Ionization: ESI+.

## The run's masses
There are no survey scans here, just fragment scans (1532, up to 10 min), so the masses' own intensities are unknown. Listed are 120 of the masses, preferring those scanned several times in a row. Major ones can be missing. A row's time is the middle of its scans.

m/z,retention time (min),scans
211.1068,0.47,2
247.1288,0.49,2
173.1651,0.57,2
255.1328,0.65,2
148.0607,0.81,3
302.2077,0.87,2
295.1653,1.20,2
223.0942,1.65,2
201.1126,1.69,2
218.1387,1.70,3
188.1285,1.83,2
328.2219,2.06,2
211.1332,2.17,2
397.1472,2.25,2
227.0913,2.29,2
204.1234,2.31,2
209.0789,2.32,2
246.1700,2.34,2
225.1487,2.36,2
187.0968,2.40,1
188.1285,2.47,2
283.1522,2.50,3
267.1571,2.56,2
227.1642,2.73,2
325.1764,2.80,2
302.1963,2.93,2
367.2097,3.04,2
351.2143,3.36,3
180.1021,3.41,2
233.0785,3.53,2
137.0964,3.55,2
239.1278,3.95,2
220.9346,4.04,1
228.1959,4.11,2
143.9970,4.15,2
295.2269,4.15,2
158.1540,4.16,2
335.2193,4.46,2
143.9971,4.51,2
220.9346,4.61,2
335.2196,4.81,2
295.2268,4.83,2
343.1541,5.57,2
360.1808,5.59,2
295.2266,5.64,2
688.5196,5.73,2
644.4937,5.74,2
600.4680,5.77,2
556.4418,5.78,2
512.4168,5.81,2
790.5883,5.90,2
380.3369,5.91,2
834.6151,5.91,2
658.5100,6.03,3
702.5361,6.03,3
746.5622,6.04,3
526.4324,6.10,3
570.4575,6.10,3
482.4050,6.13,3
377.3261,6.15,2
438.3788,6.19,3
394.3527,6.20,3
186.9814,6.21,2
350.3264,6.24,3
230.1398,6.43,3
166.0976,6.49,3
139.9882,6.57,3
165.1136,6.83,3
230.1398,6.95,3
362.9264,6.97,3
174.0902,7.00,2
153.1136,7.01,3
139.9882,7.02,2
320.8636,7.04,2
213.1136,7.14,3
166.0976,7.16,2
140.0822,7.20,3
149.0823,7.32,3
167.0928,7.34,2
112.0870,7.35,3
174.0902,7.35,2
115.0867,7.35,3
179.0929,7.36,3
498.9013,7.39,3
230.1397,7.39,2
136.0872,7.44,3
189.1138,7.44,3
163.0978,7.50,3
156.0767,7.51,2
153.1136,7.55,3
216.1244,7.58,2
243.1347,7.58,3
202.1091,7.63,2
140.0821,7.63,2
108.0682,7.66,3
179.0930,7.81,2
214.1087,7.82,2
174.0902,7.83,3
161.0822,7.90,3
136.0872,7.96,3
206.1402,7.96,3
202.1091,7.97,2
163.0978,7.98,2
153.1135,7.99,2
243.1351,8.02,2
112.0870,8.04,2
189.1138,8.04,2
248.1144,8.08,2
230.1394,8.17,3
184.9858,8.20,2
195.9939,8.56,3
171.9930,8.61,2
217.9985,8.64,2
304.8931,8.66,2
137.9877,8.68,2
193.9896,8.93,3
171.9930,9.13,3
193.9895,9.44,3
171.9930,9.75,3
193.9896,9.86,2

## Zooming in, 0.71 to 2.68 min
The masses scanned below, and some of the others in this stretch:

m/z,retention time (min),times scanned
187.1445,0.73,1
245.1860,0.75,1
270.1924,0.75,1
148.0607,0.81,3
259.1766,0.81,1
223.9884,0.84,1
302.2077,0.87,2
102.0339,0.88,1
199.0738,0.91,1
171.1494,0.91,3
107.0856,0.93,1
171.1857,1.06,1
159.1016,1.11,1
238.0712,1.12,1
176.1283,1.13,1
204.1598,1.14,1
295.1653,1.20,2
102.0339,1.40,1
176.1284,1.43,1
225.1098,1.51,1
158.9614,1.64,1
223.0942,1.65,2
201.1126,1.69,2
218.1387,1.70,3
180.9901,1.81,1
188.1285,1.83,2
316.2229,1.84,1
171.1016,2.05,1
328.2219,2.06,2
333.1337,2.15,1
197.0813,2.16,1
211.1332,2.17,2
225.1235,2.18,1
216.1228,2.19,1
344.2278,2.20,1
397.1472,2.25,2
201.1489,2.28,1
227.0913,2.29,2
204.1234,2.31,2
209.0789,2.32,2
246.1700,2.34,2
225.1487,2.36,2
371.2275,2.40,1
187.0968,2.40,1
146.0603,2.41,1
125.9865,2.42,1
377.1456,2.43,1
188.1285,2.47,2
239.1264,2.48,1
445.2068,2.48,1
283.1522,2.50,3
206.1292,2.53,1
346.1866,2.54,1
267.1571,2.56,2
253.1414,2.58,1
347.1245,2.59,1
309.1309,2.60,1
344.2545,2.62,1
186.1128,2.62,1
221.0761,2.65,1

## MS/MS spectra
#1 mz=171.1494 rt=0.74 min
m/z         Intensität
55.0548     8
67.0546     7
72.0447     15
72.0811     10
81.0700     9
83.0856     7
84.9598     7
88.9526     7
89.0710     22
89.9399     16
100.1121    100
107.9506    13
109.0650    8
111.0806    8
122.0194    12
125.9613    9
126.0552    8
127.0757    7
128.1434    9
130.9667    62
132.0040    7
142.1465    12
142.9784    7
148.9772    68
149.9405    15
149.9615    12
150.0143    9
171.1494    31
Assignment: C9H19N2O+; most likely C9H18N2O as [M+H]+. No structure assigned. Some main peaks are unassigned, so the spectrum may be mixed.

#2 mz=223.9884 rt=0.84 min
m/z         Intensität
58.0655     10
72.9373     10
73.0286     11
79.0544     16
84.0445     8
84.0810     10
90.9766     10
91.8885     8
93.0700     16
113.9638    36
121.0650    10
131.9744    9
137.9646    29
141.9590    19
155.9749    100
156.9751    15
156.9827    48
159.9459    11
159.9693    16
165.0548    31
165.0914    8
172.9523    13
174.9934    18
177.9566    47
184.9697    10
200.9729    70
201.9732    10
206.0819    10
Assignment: Likely inorganic or metal-containing ion.

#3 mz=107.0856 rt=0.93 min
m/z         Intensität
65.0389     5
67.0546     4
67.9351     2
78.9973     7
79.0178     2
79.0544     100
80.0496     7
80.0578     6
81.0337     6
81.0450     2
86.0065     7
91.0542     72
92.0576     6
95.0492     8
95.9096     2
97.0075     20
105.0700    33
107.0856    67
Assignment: Losses from the precursor: C2H4 to 79.0544. Ion formula C8H11+; adduct and structure open. A better scan would help confirm this.

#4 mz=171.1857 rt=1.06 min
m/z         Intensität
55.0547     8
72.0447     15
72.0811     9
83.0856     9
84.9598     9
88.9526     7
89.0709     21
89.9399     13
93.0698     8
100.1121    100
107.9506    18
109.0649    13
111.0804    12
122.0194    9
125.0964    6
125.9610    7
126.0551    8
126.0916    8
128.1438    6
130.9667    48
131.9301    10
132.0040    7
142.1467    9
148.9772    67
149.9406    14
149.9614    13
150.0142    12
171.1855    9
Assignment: Ion formula C10H23N2+; adduct and structure open. A better scan would help confirm this. Some main peaks are unassigned, so the spectrum may be mixed.

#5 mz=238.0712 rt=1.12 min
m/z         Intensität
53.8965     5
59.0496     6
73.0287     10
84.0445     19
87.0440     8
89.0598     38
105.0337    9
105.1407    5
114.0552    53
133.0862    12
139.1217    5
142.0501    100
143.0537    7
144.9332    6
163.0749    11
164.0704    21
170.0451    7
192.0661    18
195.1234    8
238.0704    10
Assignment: Losses from the precursor: CH2O2 to 192.0661, C2H2O3 to 164.0704. Tentatively O=C(CN1C(=O)CCC1C(=O)O)c1ccco1 (C11H11NO5, [M+H]+). Class: Carboxylic acids and derivatives.
Ranked candidates for C11H11NO5 [M+H]+:
- O=C(CN1C(=O)CCC1C(=O)O)c1ccco1 (66%)
- something else (34%)

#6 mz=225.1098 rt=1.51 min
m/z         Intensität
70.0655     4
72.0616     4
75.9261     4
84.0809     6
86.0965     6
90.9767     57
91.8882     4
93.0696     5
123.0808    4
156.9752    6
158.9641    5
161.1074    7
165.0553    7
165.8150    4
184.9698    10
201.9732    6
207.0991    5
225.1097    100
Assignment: Small ions: 161.1074 C10H13N2+, 86.0965 C5H12N+, 84.0809 C5H10N+, 70.0655 C4H8N+. No formula scored well. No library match.

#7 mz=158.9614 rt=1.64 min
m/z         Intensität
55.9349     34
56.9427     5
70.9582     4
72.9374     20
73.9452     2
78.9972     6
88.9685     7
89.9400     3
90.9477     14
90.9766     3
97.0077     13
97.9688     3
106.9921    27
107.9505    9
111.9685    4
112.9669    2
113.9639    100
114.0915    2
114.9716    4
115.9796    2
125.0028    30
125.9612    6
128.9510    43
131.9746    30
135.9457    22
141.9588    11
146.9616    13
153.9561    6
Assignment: Likely salt cluster ion.

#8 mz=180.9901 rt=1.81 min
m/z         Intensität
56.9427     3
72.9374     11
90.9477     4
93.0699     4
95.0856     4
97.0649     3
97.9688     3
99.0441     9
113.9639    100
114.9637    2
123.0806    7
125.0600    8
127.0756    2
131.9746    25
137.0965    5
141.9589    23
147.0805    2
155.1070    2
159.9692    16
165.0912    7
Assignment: No formula scored well. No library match.

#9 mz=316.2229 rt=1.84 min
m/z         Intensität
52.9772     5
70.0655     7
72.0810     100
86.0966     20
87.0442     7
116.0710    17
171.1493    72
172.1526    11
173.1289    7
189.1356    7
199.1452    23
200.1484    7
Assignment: Likely CC(C)C(N)C(=O)NC(C(=O)NC(C(=O)O)C(C)C)C(C)C or a close isomer (C15H29N3O4, [M+H]+). Class: Polypeptides.

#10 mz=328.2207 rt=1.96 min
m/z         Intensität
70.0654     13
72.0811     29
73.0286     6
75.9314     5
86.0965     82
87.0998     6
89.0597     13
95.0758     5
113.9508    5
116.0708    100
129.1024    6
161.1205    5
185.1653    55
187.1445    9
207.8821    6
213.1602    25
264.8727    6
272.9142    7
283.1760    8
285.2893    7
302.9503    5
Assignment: Small ions: 116.0708 C5H10NO2+, 89.0597 C4H9O2+, 86.0965 C5H12N+, 72.0811 C4H10N+, 70.0654 C4H8N+. Commonly read as 86.0965 (leucine or isoleucine immonium), though other structures fit. No formula scored well. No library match.

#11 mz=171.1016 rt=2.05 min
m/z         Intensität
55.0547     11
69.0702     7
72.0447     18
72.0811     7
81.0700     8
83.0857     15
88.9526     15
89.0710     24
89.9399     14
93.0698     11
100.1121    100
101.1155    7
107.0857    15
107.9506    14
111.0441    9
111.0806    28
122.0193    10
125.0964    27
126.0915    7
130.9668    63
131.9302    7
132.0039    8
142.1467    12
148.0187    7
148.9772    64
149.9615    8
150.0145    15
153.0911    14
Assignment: Losses from the precursor: H2O to 153.0911, CH2O2 to 125.0964, C2H4O2 to 111.0806, CH2O2 + H2O to 107.0857. C9H15O3+; most likely C9H14O3 as [M+H]+. No structure assigned. Some main peaks are unassigned, so the spectrum may be mixed.

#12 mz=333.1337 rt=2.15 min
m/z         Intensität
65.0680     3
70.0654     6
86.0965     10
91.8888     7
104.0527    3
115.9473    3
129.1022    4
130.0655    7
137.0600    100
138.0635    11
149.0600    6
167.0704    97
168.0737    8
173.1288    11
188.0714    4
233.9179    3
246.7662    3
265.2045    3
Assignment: Possibly a dimer of the ion at 167.0704. Small ions: 173.1288 C8H17N2O2+, 167.0704 C9H11O3+, 137.0600 C8H9O2+, 130.0655 C9H8N+, 86.0965 C5H12N+. Tentative formulas, best first: C10H27N2O6P2+ 0.54. The first would be C10H26N2O6P2 as [M+H]+. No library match.

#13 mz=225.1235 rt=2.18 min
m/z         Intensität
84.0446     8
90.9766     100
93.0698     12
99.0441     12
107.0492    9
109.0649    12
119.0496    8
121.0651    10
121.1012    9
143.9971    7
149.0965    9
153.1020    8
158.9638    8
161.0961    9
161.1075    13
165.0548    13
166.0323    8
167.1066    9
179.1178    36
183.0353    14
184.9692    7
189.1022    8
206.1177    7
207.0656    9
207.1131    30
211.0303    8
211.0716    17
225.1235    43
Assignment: Losses from the precursor: H2O to 207.1131, CH2O2 to 179.1178, CH2O2 + H2O to 161.1075. Tentative composition C11H17N2O3+.

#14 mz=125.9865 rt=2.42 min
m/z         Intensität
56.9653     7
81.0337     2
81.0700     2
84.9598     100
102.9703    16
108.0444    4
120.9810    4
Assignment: Likely calcium adduct ion: CaC3H4NO2+.

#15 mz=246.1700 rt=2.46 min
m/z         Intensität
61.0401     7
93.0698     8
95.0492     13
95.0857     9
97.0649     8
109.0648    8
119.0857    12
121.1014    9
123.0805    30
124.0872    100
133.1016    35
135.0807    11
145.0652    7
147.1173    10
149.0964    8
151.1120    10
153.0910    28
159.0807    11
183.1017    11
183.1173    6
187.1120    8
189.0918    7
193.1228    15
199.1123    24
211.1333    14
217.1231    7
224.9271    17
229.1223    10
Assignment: Losses from the precursor: H2O + NH3 to 211.1333. Assigned product ions: 193.1228 C12H17O2+, 153.0910 C9H13O2+, 133.1016 C10H13+, 123.0805 C8H11O+. Tentative composition C12H24NO4+.

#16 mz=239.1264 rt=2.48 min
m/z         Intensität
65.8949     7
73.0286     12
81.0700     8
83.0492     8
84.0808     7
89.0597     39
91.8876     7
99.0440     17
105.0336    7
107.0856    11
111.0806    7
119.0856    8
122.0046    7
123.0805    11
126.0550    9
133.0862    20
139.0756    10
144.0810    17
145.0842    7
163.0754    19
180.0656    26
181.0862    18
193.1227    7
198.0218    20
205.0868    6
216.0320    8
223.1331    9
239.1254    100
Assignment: Small ions: 144.0810 C10H10N+, 133.0862 C6H13O3+, 99.0440 C5H7O2+, 89.0597 C4H9O2+, 73.0286 C3H5O2+. Commonly read as 133.0862 (polyethylene glycol unit), 89.0597 (polyethylene glycol unit), though other structures fit. No formula scored well. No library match.

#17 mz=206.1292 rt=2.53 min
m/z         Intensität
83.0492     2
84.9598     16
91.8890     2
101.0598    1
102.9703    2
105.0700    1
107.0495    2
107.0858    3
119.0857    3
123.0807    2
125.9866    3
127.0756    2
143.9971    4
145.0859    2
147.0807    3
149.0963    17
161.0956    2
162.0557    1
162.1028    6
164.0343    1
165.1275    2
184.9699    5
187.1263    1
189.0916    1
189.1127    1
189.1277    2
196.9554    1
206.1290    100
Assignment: Tentative composition C11H16N3O+. A better scan would help confirm this.

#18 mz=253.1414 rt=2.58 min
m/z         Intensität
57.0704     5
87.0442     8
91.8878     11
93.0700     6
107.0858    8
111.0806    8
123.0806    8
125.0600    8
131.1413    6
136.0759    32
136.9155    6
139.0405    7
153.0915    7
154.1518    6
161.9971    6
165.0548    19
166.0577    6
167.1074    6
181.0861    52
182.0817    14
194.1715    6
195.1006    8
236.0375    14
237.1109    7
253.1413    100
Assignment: Tentative composition C12H22NaO4+. This ion alone may not settle the call.

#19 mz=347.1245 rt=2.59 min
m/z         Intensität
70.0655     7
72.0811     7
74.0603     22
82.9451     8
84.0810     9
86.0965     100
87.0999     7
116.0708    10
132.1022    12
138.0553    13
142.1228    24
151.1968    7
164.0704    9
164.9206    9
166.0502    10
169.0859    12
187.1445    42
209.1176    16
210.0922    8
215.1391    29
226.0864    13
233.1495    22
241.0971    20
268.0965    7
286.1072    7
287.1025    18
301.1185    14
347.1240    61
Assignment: Losses from the precursor: CH2O2 to 301.1185, C2H4O2 to 287.1025. C17H19N2O6+; most likely C17H18N2O6 as [M+H]+. No structure assigned. A better scan would help confirm this.

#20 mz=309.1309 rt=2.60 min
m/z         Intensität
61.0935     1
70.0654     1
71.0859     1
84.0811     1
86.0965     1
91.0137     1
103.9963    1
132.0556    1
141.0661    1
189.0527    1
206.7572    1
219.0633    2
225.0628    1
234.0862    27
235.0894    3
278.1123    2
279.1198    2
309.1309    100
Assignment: C14H22NaO6+; most likely C14H22O6 as [M+Na]+. No structure assigned. Class: Benzene and substituted derivatives. A better scan would help confirm this.
Ranked candidates for C14H22O6 [M+Na]+:
- COc1cc(CCCO)cc(OC)c1OC(CO)CO (27%)
- something else (73%)

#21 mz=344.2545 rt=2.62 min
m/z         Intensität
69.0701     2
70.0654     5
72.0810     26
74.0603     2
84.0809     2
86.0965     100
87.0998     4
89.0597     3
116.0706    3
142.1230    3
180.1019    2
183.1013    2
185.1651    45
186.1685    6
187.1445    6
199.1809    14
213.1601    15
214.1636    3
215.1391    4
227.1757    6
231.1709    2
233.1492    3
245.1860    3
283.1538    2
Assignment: C17H34N3O4+; most likely C17H33N3O4 as [M+H]+. No structure assigned.
Ranked candidates for C17H33N3O4 [M+H]+:
- Val-Ile-Ile, CCC(C)C(NC(=O)C(NC(=O)C(N)C(C)C)C(C)CC)C(=O)O (6%)
- Val-Ile-Leu, CCC(C)C(NC(=O)C(N)C(C)C)C(=O)NC(CC(C)C)C(=O)O (4%)
- Val-Leu-Ile, CCC(C)C(NC(=O)C(CC(C)C)NC(=O)C(N)C(C)C)C(=O)O (3%)
- something else (87%)

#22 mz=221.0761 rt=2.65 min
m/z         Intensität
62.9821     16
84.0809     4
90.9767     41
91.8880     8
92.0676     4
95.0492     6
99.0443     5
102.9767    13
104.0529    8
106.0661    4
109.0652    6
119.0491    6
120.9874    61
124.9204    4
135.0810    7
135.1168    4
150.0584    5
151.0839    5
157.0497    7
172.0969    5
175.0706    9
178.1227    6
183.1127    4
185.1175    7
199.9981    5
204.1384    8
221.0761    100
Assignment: Losses from the precursor: CH2O2 to 175.0706. Small ions: 135.0810 C9H11O+, 109.0652 C7H9O+, 95.0492 C6H7O+. Tentative formulas, best first: C9H18O2PS+ 0.10. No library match.

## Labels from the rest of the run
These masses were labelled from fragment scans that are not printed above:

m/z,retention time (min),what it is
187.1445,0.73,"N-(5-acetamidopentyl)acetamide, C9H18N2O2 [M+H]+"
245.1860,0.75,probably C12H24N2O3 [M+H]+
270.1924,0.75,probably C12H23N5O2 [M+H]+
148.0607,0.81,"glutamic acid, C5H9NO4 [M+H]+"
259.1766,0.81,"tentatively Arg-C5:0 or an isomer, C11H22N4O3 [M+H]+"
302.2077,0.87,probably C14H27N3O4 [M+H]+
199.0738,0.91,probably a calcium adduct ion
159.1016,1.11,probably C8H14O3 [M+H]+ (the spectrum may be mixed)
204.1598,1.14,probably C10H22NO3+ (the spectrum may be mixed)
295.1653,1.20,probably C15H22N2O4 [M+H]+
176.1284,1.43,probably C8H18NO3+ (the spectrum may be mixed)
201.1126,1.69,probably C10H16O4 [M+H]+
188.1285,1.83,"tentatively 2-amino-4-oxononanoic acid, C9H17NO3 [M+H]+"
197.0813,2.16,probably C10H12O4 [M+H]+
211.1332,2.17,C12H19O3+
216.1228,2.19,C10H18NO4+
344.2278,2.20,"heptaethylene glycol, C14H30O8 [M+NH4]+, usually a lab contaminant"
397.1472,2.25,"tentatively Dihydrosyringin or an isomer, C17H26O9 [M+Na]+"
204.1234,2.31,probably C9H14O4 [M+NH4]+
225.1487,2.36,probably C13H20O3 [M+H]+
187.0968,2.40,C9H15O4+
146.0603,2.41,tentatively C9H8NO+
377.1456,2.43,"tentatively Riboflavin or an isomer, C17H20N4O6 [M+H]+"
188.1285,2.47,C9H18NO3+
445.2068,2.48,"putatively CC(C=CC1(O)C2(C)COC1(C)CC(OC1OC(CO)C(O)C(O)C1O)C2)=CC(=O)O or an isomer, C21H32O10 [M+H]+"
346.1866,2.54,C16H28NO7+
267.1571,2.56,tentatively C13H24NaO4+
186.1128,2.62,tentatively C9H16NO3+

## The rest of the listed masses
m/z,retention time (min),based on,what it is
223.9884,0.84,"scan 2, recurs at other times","probably an inorganic or metal-containing ion (perhaps background, or a peak's tail)"
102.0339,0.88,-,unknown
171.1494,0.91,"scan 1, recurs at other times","probably C9H18N2O [M+H]+ (the spectrum may be mixed) (perhaps background, or a peak's tail)"
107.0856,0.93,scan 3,probably C8H11+
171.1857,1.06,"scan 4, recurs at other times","probably C10H23N2+ (the spectrum may be mixed) (perhaps background, or a peak's tail)"
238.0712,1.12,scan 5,"tentatively O=C(CN1C(=O)CCC1C(=O)O)c1ccco1, C11H11NO5 [M+H]+"
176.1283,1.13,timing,probably [M+NH4]+ of the molecule that gives 159.1016 (C8H14O3)
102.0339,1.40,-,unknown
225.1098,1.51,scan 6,unknown
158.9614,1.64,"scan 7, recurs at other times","probably a salt cluster ion (perhaps background, or a peak's tail)"
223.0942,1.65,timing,probably [M+Na]+ of the molecule that gives 201.1126 (C10H16O4)
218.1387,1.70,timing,probably [M+NH4]+ of the molecule that gives 201.1126 (C10H16O4)
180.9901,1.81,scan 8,unknown
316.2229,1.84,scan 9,"likely CC(C)C(N)C(=O)NC(C(=O)NC(C(=O)O)C(C)C)C(C)C or an isomer, C15H29N3O4 [M+H]+"
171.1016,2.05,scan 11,probably C9H14O3 [M+H]+ (the spectrum may be mixed)
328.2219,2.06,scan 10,unknown
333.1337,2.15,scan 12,unknown
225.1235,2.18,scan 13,tentatively C11H17N2O3+
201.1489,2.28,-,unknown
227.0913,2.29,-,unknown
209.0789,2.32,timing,probably [M+Na]+ of the molecule that gives 204.1234 (C9H14O4)
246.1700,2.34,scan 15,tentatively C12H24NO4+
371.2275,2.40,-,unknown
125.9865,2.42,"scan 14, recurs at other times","probably a calcium adduct ion (perhaps background, or a peak's tail)"
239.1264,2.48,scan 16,unknown
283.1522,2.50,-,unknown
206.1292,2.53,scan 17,tentatively C11H16N3O+
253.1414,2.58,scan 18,tentatively C12H22NaO4+
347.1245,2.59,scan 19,probably C17H18N2O6 [M+H]+
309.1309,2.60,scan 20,probably C14H22O6 [M+Na]+
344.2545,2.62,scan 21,probably C17H33N3O4 [M+H]+
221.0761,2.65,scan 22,unknown

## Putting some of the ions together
- At 1.11 min, 2 masses probably come from one molecule, C8H14O3: 159.1016 [M+H]+ and 176.1283 [M+NH4]+.
- At 1.69 min, 3 masses probably come from one molecule, C10H16O4: 201.1126 [M+H]+, 223.0942 [M+Na]+ and 218.1387 [M+NH4]+.
- At 2.31 min, 2 masses probably come from one molecule, C9H14O4: 204.1234 [M+NH4]+ and 209.0789 [M+Na]+.